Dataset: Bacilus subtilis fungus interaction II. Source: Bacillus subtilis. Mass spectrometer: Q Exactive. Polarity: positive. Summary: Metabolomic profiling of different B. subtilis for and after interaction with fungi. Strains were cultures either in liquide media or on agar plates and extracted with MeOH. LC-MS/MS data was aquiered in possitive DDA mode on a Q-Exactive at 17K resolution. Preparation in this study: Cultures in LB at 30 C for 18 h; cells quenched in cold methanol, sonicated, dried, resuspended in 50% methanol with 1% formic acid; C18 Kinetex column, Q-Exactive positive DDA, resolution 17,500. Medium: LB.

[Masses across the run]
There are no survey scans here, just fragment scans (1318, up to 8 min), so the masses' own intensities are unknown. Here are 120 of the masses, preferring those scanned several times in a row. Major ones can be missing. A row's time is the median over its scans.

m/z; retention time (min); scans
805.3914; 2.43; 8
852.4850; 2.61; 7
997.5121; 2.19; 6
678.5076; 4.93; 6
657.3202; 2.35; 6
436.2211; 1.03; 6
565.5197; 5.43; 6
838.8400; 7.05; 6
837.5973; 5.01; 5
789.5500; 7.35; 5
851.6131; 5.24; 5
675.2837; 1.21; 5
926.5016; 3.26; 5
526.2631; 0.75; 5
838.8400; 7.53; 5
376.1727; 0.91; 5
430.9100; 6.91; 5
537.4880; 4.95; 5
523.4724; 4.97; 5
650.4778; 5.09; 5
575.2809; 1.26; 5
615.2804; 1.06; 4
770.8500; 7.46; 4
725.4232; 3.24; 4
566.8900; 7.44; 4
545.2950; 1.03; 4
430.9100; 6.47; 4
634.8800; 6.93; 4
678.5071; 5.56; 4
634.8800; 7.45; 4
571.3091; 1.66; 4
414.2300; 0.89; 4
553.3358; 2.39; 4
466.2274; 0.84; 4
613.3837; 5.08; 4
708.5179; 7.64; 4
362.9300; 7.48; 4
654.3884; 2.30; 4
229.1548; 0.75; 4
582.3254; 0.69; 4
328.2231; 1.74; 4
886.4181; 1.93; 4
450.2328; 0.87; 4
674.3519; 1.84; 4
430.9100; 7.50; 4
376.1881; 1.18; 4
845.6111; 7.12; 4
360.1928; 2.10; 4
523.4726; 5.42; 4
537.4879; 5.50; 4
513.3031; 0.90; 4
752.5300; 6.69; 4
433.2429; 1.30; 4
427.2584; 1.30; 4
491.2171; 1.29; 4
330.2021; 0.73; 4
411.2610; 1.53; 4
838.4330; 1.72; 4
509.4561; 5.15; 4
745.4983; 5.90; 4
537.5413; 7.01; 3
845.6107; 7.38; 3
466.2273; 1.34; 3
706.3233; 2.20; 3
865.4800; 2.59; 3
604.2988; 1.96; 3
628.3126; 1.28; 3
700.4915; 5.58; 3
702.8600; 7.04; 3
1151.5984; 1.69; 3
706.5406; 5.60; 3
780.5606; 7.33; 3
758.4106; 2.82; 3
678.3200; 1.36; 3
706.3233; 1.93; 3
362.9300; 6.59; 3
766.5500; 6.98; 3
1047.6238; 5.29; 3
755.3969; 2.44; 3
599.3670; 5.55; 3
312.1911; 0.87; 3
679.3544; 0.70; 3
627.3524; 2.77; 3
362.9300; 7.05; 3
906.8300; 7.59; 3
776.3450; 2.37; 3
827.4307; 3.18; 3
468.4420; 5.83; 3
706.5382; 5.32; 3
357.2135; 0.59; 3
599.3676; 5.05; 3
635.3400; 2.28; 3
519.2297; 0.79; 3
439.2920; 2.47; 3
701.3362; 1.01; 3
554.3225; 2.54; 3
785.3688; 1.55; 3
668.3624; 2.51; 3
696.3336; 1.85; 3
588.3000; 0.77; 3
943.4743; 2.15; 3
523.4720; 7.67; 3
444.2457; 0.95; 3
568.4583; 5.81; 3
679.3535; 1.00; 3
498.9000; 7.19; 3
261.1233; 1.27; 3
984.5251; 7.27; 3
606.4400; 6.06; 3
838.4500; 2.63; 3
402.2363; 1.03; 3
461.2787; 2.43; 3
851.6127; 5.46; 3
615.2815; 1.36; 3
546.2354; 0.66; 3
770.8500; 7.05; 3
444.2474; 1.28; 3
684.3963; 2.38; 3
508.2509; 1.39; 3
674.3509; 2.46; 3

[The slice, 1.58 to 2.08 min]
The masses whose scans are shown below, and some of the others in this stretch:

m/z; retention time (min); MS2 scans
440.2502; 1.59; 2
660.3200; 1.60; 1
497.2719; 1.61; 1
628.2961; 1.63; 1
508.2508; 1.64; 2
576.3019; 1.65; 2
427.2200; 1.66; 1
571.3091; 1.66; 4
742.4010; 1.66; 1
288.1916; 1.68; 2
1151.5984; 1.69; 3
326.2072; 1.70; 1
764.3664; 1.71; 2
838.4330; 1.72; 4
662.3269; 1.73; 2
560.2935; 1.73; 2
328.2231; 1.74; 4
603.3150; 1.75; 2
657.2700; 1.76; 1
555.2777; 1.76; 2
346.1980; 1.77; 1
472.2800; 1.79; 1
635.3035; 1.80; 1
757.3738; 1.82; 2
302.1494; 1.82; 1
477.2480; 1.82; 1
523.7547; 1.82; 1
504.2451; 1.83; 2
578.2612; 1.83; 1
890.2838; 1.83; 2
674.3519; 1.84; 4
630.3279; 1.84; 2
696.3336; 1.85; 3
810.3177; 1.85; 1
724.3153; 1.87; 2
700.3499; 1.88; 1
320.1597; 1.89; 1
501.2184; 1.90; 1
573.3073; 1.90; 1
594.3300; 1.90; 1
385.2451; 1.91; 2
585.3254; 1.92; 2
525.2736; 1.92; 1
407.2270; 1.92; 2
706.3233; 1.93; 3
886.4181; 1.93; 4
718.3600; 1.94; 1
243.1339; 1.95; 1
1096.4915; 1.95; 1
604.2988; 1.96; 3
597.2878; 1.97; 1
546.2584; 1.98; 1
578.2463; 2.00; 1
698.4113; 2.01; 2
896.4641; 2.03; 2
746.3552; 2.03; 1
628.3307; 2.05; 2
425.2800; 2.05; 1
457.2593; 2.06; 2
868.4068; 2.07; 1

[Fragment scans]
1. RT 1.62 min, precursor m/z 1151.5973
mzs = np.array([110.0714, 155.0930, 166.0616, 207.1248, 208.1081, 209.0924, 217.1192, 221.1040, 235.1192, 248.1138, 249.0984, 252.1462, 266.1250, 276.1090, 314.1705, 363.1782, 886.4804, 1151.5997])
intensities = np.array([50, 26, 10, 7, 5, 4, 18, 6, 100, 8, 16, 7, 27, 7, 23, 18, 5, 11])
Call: Fragments with one fitting formula: 155.0930 C6H11N4O+, 110.0714 C5H8N3+. No confident formula. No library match.

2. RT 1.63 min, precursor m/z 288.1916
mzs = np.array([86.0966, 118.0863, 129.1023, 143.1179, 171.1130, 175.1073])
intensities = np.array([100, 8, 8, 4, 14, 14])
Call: [M+H]+ of C13H25N3O4; a weak lead is Ile-Gly-Val, CCC(C)C(N)C(=O)NCC(=O)NC(C(=O)O)C(C)C or something close to it. Estimated probability 0.57.
Assigned peaks: 86.0966 = C5H12N+ | 118.0863 = C5H12NO2+ (C8H14N2O2 lost) | 129.1023 = C6H13N2O+ (C7H13NO3 lost) | 143.1179 = C7H15N2O+ (C6H11NO3 lost) | 171.1130 = C8H15N2O2+ (C5H11NO2 lost) | 175.1073 = C7H15N2O3+ (C6H11NO lost)

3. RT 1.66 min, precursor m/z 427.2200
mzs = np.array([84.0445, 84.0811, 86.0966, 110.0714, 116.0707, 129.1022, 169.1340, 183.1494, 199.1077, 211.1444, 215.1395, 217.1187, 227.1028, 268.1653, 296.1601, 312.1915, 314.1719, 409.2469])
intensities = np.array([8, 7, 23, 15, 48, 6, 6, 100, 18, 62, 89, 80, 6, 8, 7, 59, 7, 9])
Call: Ion formula probably C19H31N4O7+. Another ion of the same compound would help confirm this. Estimated probability 0.67.
Assigned peaks: 84.0445 = C4H6NO+ | 84.0811 = C5H10N+ | 86.0966 = C5H12N+ | 110.0714 = C5H8N3+ | 116.0707 = C5H10NO2+ | 129.1022 = C6H13N2O+ | 169.1340 = C9H17N2O+ | 183.1494 = C10H19N2O+ | 199.1077 = C9H15N2O3+ | 211.1444 = C11H19N2O2+ | 215.1395 = C10H19N2O3+ | 217.1187 = C9H17N2O4+ | 227.1028 = C10H15N2O4+ | 268.1653 = C13H22N3O3+ (C6H9NO4 lost) | 296.1601 = C14H22N3O4+ (C5H9NO3 lost) | 312.1915 = C15H26N3O4+ (C4H5NO3 lost) | 314.1719 = C14H24N3O5+ (C5H7NO2 lost)

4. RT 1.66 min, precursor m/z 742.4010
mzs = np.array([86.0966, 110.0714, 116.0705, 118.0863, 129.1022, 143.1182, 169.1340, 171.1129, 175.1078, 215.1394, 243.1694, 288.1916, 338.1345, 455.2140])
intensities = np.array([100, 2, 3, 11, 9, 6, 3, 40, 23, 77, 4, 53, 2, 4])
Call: Fragments with one fitting formula: 171.1129 C8H15N2O2+, 143.1182 C7H15N2O+, 129.1022 C6H13N2O+, 118.0863 C5H12NO2+, 86.0966 C5H12N+. No confident formula. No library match.

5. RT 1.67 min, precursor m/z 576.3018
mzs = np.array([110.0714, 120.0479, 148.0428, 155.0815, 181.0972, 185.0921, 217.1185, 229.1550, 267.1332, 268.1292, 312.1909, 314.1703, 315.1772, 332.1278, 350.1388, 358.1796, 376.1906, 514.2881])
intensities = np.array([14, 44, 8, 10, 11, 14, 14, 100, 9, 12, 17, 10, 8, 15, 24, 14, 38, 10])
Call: Fragments with one fitting formula: 155.0815 C7H11N2O2+, 110.0714 C5H8N3+. No confident formula. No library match.

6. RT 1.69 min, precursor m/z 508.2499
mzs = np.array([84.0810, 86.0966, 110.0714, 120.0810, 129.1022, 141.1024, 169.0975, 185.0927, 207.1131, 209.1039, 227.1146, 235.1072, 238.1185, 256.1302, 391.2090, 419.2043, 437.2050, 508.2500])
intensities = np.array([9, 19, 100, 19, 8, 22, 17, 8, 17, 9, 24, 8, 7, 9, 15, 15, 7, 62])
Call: Ion formula probably C22H34N7O7+. This scan alone may not settle the call. Estimated probability 0.64.
Assigned peaks: 84.0810 = C5H10N+ | 86.0966 = C5H12N+ | 110.0714 = C5H8N3+ | 120.0810 = C8H10N+ | 129.1022 = C6H13N2O+ | 141.1024 = C7H13N2O+ | 169.0975 = C8H13N2O2+ | 185.0927 = C8H13N2O3+ | 207.1131 = C11H15N2O2+ | 209.1039 = C9H13N4O2+ | 227.1146 = C9H15N4O3+ | 235.1072 = C12H15N2O3+ | 238.1185 = C11H16N3O3+ | 391.2090 = C18H27N6O4+ (C4H7NO3 lost) | 419.2043 = C19H27N6O5+ (C3H7NO2 lost) | 437.2050 = C20H29N4O7+ (C2H5N3 lost) | 508.2500 = C22H34N7O7+ precursor
Ranked candidates for C22H33N7O7 [M+H]+: CCC(C)C(NC(=O)CNC(=O)C1CCC(=O)N1)C(=O)NC(Cc1cnc[nH]1)C(=O)NC(C)C(=O)O (in silico), p=0.11 | not listed, p=0.89

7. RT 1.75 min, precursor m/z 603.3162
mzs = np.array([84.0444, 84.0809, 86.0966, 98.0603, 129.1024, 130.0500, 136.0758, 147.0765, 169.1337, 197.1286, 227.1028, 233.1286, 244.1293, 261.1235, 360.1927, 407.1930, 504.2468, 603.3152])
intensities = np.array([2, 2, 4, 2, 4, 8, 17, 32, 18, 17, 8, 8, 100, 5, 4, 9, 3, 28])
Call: Likely CC(C)C(N)C(=O)N1CCCC1C(=O)NC(Cc1ccc(O)cc1)C(=O)N1CCCC1C(=O)NC(CCC(N)=O)C(=O)O or a close isomer (C29H42N6O8, [M+H]+). Estimated probability 0.77.
Assigned peaks: 130.0500 = C5H8NO3+ | 136.0758 = C8H10NO+ | 147.0765 = C5H11N2O3+ | 169.1337 = C9H17N2O+ | 197.1286 = C10H17N2O2+ | 227.1028 = C10H15N2O4+ | 233.1286 = C13H17N2O2+ | 244.1293 = C10H18N3O4+ | 261.1235 = C14H17N2O3+ | 407.1930 = C19H27N4O6+ (C10H16N2O2 lost) | 603.3152 = C29H43N6O8+ precursor

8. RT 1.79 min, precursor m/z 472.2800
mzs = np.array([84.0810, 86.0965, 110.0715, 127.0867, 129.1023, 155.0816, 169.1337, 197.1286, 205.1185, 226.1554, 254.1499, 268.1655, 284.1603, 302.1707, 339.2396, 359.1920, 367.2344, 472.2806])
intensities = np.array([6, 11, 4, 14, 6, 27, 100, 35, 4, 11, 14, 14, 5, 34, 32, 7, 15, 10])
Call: Fragments with one fitting formula: 169.1337 C9H17N2O+, 155.0816 C7H11N2O2+, 129.1023 C6H13N2O+, 127.0867 C6H11N2O+, 86.0965 C5H12N+, 84.0810 C5H10N+. No confident formula. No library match.

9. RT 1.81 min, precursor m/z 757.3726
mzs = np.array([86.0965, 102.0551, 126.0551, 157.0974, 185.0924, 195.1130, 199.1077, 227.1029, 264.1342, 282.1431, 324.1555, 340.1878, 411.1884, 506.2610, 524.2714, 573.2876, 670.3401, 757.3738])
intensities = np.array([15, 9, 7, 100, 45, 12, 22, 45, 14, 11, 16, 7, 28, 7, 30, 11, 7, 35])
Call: Ion C32H53N8O13+, likely [M+H]+ of C32H52N8O13; structure open. Estimated probability 0.81.
Assigned peaks: 86.0965 = C5H12N+ | 102.0551 = C4H8NO2+ | 126.0551 = C6H8NO2+ | 157.0974 = C7H13N2O2+ | 185.0924 = C8H13N2O3+ | 195.1130 = C10H15N2O2+ | 199.1077 = C9H15N2O3+ | 227.1029 = C10H15N2O4+ | 264.1342 = C13H18N3O3+ | 324.1555 = C15H22N3O5+ | 573.2876 = C24H41N6O10+ (C8H12N2O3 lost) | 670.3401 = C29H48N7O11+ (C3H5NO2 lost) | 757.3738 = C32H53N8O13+ precursor

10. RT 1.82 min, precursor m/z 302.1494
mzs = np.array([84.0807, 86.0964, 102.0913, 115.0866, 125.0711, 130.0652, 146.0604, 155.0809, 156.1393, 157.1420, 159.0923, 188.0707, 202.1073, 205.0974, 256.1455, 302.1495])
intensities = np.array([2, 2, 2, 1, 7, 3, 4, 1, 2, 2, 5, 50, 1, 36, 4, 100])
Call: [M+H]+ of C16H19N3O3; a weak lead is prolyltryptophan, O=C(O)C(Cc1c[nH]c2ccccc12)NC(=O)C1CCCN1 or something close to it. Estimated probability 0.70. Class: Carboxylic acids and derivatives.
Assigned peaks: 84.0807 = C5H10N+ | 102.0913 = C5H12NO+ | 125.0711 = C6H9N2O+ (C10H11NO2 lost) | 130.0652 = C9H8N+ (C7H12N2O3 lost) | 146.0604 = C9H8NO+ (C7H12N2O2 lost) | 159.0923 = C10H11N2+ (C6H9NO3 lost) | 188.0707 = C11H10NO2+ (C5H10N2O lost) | 205.0974 = C11H13N2O2+ (C5H7NO lost) | 256.1455 = C15H18N3O+ (CH2O2 lost) | 302.1495 = C16H20N3O3+ precursor

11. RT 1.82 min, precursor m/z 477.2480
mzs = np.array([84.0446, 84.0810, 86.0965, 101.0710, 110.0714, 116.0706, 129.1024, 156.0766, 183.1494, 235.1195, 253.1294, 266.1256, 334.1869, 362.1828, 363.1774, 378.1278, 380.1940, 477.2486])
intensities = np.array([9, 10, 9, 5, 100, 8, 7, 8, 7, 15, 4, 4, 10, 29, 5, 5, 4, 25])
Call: Fragments with one fitting formula: 156.0766 C6H10N3O2+, 129.1024 C6H13N2O+, 116.0706 C5H10NO2+, 110.0714 C5H8N3+, 101.0710 C4H9N2O+, 86.0965 C5H12N+, 84.0810 C5H10N+, 84.0446 C4H6NO+. No confident formula. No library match. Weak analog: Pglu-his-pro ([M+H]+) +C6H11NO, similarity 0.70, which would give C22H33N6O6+.

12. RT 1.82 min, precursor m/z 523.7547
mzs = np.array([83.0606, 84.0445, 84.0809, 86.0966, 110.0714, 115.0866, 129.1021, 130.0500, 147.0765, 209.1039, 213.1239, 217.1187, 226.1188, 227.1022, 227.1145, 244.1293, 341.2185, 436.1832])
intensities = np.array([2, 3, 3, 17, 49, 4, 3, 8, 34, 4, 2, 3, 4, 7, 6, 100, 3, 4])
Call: Fragments with one fitting formula: 147.0765 C5H11N2O3+, 130.0500 C5H8NO3+, 110.0714 C5H8N3+, 86.0966 C5H12N+. No confident formula. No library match.

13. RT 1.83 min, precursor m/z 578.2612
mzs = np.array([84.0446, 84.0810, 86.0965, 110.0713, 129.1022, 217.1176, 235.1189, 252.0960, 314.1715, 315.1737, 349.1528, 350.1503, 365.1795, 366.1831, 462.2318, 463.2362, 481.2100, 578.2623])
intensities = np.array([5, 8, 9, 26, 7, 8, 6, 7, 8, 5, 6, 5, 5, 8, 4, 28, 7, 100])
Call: Fragments with one fitting formula: 129.1022 C6H13N2O+, 110.0713 C5H8N3+, 86.0965 C5H12N+, 84.0810 C5H10N+, 84.0446 C4H6NO+. No confident formula. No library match.

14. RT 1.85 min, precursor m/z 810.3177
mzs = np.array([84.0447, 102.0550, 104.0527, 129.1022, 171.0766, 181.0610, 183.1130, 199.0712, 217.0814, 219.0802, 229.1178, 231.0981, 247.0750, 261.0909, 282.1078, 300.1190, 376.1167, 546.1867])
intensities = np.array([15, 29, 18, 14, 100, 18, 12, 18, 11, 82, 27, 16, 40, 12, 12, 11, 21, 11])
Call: Ion formula probably C31H52N7O16S+. Estimated probability 0.66.
Assigned peaks: 84.0447 = C4H6NO+ | 102.0550 = C4H8NO2+ | 104.0527 = C4H10NS+ | 129.1022 = C6H13N2O+ | 171.0766 = C7H11N2O3+ | 181.0610 = C8H9N2O3+ | 183.1130 = C9H15N2O2+ | 199.0712 = C8H11N2O4+ | 217.0814 = C8H13N2O5+ | 229.1178 = C10H17N2O4+ | 231.0981 = C9H15N2O5+ | 300.1190 = C12H18N3O6+
Ranked candidates for C31H51N7O16S [M+H]+: CSCCC(NC(=O)C(N)CC(=O)O)C(=O)NC(CCC(=O)O)C(=O)NC(CO)C(=O)NC(C(=O)NC(CCC(=O)O)C(=O)NC(C(=O)O)C(C)C)C(C)O (in silico), p=0.12 | not listed, p=0.88

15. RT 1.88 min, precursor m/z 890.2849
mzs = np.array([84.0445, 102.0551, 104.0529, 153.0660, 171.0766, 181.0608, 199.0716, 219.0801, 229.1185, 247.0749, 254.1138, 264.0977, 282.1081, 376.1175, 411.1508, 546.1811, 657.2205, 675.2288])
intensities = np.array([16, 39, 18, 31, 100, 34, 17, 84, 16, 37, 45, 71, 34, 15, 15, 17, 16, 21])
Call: Fragments with one fitting formula: 171.0766 C7H11N2O3+, 153.0660 C7H9N2O2+, 102.0551 C4H8NO2+, 84.0445 C4H6NO+. No confident formula. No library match.

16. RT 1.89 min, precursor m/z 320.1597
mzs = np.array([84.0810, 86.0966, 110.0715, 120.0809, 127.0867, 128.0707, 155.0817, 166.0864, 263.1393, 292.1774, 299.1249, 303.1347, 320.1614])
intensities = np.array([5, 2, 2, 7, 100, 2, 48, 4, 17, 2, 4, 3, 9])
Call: Likely Gly-Pro-Phe, NCC(=O)N1CCCC1C(=O)NC(Cc1ccccc1)C(=O)O or a close isomer (C16H21N3O4, [M+H]+). Estimated probability 0.73. Class: Polypeptides.
Assigned peaks: 84.0810 = C5H10N+ | 120.0809 = C8H10N+ | 127.0867 = C6H11N2O+ (C10H11NO3 lost) | 155.0817 = C7H11N2O2+ (C9H11NO2 lost) | 166.0864 = C9H12NO2+ (C7H10N2O2 lost) | 263.1393 = C14H19N2O3+ (C2H3NO lost) | 320.1614 = C16H22N3O4+ precursor

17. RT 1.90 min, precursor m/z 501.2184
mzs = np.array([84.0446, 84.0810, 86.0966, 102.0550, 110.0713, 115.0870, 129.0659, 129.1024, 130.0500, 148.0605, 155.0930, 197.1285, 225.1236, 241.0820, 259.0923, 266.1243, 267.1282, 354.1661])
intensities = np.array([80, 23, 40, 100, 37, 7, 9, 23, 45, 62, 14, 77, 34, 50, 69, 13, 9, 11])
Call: Ion C21H33N4O10+, likely [M+H]+ of C21H32N4O10; structure open. Estimated probability 0.86.
Assigned peaks: 84.0446 = C4H6NO+ | 84.0810 = C5H10N+ | 86.0966 = C5H12N+ | 102.0550 = C4H8NO2+ | 110.0713 = C5H8N3+ | 115.0870 = C5H11N2O+ | 129.0659 = C5H9N2O2+ | 129.1024 = C6H13N2O+ | 130.0500 = C5H8NO3+ | 148.0605 = C5H10NO4+ | 155.0930 = C6H11N4O+ | 197.1285 = C10H17N2O2+ | 225.1236 = C11H17N2O3+ | 241.0820 = C10H13N2O5+ | 259.0923 = C10H15N2O6+ | 266.1243 = C10H20NO7+ | 354.1661 = C16H24N3O6+ (C5H9NO4 lost)
Ranked candidates for C21H32N4O10 [M+H]+: CC(C)CC(NC(=O)C1CCC(=O)N1)C(=O)NC(CCC(=O)O)C(=O)NC(CCC(=O)O)C(=O)O (in silico), p=0.13 | CCC(C)C(NC(=O)C1CCC(=O)N1)C(=O)NC(CCC(=O)O)C(=O)NC(CCC(=O)O)C(=O)O (in silico), p=0.05 | not listed, p=0.82

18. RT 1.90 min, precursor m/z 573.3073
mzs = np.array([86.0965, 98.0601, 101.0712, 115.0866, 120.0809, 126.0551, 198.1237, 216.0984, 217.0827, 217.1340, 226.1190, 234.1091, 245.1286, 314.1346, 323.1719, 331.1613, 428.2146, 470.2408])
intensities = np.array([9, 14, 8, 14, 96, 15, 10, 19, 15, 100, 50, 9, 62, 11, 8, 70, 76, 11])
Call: Fragments with one fitting formula: 126.0551 C6H8NO2+, 120.0809 C8H10N+, 115.0866 C5H11N2O+, 101.0712 C4H9N2O+, 98.0601 C5H8NO+, 86.0965 C5H12N+. Formula candidates: C25H45N6O7S+, score 0.13. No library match.

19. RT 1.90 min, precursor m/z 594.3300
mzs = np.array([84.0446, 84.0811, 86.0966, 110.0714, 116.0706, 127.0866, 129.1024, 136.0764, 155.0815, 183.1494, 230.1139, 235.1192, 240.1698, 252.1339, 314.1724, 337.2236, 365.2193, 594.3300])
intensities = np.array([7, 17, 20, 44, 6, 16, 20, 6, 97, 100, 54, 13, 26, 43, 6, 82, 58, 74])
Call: Fragments with one fitting formula: 155.0815 C7H11N2O2+, 136.0764 C8H10NO+, 129.1024 C6H13N2O+, 127.0866 C6H11N2O+, 116.0706 C5H10NO2+, 110.0714 C5H8N3+, 86.0966 C5H12N+, 84.0811 C5H10N+, 84.0446 C4H6NO+. No confident formula. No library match.

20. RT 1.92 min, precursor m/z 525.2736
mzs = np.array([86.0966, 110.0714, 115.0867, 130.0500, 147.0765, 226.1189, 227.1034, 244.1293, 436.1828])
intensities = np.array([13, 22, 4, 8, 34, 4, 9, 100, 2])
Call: Fragments with one fitting formula: 147.0765 C5H11N2O3+, 130.0500 C5H8NO3+, 110.0714 C5H8N3+, 86.0966 C5H12N+. No confident formula. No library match.

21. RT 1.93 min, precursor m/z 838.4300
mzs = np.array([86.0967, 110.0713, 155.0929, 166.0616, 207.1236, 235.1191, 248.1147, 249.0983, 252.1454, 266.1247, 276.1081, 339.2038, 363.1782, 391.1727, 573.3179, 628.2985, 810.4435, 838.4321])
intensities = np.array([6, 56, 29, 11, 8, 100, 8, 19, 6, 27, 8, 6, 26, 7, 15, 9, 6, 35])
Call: Fragments with one fitting formula: 155.0929 C6H11N4O+, 110.0713 C5H8N3+, 86.0967 C5H12N+. No confident formula. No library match.

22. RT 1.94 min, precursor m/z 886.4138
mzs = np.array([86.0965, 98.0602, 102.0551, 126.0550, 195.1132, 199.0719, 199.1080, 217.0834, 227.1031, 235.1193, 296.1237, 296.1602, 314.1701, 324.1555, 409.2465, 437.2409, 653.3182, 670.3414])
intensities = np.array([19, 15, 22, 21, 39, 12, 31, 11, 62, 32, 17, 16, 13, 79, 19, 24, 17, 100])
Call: Fragments with one fitting formula: 126.0550 C6H8NO2+, 102.0551 C4H8NO2+, 98.0602 C5H8NO+, 86.0965 C5H12N+. No confident formula. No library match.

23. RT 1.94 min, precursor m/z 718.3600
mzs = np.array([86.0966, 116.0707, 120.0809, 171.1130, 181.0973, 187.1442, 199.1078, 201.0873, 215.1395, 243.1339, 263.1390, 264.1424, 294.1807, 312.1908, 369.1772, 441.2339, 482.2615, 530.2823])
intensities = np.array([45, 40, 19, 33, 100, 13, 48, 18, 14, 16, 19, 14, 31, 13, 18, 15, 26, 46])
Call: Ion C30H52N7O13+, likely [M+H]+ of C30H51N7O13; structure open. Estimated probability 0.80.
Assigned peaks: 86.0966 = C5H12N+ | 116.0707 = C5H10NO2+ | 120.0809 = C8H10N+ | 171.1130 = C8H15N2O2+ | 181.0973 = C9H13N2O2+ | 187.1442 = C9H19N2O2+ | 199.1078 = C9H15N2O3+ | 201.0873 = C8H13N2O4+ | 215.1395 = C10H19N2O3+ | 243.1339 = C11H19N2O4+ | 263.1390 = C14H19N2O3+ | 264.1424 = C7H18N7O4+ | 294.1807 = C15H24N3O3+ | 312.1908 = C13H24N6O3+•

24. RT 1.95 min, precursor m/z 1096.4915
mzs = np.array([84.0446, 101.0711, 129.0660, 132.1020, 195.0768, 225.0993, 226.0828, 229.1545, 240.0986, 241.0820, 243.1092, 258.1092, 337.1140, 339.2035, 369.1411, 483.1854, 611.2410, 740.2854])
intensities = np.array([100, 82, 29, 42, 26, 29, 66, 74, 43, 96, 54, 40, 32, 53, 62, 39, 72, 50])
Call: Fragments with one fitting formula: 132.1020 C6H14NO2+, 129.0660 C5H9N2O2+, 101.0711 C4H9N2O+, 84.0446 C4H6NO+. No confident formula. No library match.

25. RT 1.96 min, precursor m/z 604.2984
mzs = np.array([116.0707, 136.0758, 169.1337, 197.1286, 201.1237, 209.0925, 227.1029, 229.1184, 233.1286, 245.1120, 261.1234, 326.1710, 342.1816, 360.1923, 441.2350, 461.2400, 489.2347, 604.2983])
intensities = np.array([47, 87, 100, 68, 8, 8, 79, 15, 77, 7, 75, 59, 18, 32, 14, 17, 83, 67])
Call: Likely beta-casochemotide-1, CC(C)C(NC(=O)C1CCCN1C(=O)C(N)Cc1ccc(O)cc1)C(=O)NC(CCC(=O)O)C(=O)N1CCCC1C(=O)O or a close isomer (C29H41N5O9, [M+H]+). Estimated probability 0.79.
Assigned peaks: 116.0707 = C5H10NO2+ | 136.0758 = C8H10NO+ | 169.1337 = C9H17N2O+ | 197.1286 = C10H17N2O2+ | 201.1237 = C9H17N2O3+ | 209.0925 = C10H13N2O3+ | 227.1029 = C10H15N2O4+ | 229.1184 = C10H17N2O4+ | 233.1286 = C13H17N2O2+ | 261.1234 = C14H17N2O3+ | 326.1710 = C15H24N3O5+ | 342.1816 = C19H24N3O3+ | 360.1923 = C19H26N3O4+ | 441.2350 = C20H33N4O7+ (C9H9NO2 lost) | 461.2400 = C23H33N4O6+ (C6H9NO3 lost) | 489.2347 = C24H33N4O7+ (C5H9NO2 lost) | 604.2983 = C29H42N5O9+ precursor

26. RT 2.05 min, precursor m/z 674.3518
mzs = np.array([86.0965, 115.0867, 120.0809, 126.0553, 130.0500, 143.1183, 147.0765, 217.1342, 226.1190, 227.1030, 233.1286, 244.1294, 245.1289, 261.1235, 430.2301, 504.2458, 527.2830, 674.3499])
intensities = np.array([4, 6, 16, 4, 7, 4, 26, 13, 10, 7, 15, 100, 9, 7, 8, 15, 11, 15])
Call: [M+H]+ of C32H47N7O9; a weak lead is CC(N)C(=O)NC(C(=O)N1CCCC1C(=O)NC(Cc1ccc(O)cc1)C(=O)N1CCCC1C(=O)NC(CCC(N)=O)C(=O)O)C(C)C or something close to it. Estimated probability 0.50.
Assigned peaks: 115.0867 = C5H11N2O+ | 120.0809 = C8H10N+ | 130.0500 = C5H8NO3+ | 147.0765 = C5H11N2O3+ | 217.1342 = C13H17N2O+ | 226.1190 = C10H16N3O3+ | 227.1030 = C10H15N2O4+ | 233.1286 = C13H17N2O2+ | 244.1294 = C10H18N3O4+ | 245.1289 = C14H17N2O2+ | 261.1235 = C14H17N2O3+ | 430.2301 = C18H32N5O7+ | 504.2458 = C24H34N5O7+ (C8H14N2O2 lost) | 527.2830 = C23H39N6O8+ (C9H9NO lost) | 674.3499 = C32H48N7O9+ precursor

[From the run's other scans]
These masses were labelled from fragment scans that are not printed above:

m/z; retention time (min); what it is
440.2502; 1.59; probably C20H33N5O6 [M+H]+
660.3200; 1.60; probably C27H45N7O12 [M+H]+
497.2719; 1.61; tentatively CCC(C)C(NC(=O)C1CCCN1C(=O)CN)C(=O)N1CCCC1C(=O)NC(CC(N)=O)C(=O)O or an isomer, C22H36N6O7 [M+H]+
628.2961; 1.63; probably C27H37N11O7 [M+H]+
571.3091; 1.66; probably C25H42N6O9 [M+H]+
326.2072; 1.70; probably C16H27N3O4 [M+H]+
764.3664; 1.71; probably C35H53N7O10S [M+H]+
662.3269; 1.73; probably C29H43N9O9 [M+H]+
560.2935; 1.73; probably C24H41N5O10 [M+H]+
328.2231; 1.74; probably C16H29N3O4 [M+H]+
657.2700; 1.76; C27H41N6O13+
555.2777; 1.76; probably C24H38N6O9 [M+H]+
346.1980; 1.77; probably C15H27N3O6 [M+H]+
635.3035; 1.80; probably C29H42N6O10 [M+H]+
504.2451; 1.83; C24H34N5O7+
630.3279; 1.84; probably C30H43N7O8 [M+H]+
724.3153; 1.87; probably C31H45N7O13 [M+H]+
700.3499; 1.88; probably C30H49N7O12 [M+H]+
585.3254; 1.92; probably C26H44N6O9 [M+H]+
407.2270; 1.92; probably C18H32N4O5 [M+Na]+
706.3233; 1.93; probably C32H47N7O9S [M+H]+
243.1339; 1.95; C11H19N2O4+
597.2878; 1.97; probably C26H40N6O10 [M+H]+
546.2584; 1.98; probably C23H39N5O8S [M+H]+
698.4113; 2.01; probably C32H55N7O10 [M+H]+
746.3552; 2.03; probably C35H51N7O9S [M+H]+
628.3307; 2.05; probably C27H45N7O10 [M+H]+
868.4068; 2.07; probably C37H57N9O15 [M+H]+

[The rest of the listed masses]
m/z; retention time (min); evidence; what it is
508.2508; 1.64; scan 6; tentatively C22H34N7O7+
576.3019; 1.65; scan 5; not assigned
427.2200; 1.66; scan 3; tentatively C19H31N4O7+
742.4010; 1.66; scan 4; not assigned
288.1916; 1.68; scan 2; tentatively Ile-Gly-Val or an isomer, C13H25N3O4 [M+H]+
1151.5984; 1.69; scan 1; not assigned
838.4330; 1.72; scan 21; not assigned
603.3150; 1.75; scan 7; likely CC(C)C(N)C(=O)N1CCCC1C(=O)NC(Cc1ccc(O)cc1)C(=O)N1CCCC1C(=O)NC(CCC(N)=O)C(=O)O or an isomer, C29H42N6O8 [M+H]+
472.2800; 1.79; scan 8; not assigned
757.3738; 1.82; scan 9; probably C32H52N8O13 [M+H]+
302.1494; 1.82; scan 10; tentatively prolyltryptophan or an isomer, C16H19N3O3 [M+H]+
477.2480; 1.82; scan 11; not assigned
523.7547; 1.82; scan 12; not assigned
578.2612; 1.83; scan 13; not assigned
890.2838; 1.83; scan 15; not assigned
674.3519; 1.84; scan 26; tentatively CC(N)C(=O)NC(C(=O)N1CCCC1C(=O)NC(Cc1ccc(O)cc1)C(=O)N1CCCC1C(=O)NC(CCC(N)=O)C(=O)O)C(C)C or an isomer, C32H47N7O9 [M+H]+
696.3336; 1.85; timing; probably [M+Na]+ of the molecule that gives 674.3519 (C32H47N7O9)
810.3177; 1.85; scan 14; tentatively C31H52N7O16S+
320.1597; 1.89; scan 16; likely Gly-Pro-Phe or an isomer, C16H21N3O4 [M+H]+
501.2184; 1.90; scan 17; probably C21H32N4O10 [M+H]+
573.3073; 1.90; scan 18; not assigned
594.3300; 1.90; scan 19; not assigned
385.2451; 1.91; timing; probably [M+H]+ of the molecule that gives 407.2270 (C18H32N4O5)
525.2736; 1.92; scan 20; not assigned
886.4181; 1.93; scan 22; not assigned
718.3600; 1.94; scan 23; probably C30H51N7O13 [M+H]+
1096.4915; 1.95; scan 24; not assigned
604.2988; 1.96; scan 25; likely beta-casochemotide-1 or an isomer, C29H41N5O9 [M+H]+
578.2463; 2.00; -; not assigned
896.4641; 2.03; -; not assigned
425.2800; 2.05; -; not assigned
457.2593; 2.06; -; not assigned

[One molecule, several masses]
- At 1.84 min, 2 masses probably come from one molecule, tentatively CC(N)C(=O)NC(C(=O)N1CCCC1C(=O)NC(Cc1ccc(O)cc1)C(=O)N1CCCC1C(=O)NC(CCC(N)=O)C(=O)O)C(C)C or an isomer (C32H47N7O9): 674.3519 [M+H]+ and 696.3336 [M+Na]+.
- At 1.92 min, 2 masses probably come from one molecule, C18H32N4O5: 407.2270 [M+Na]+ and 385.2451 [M+H]+.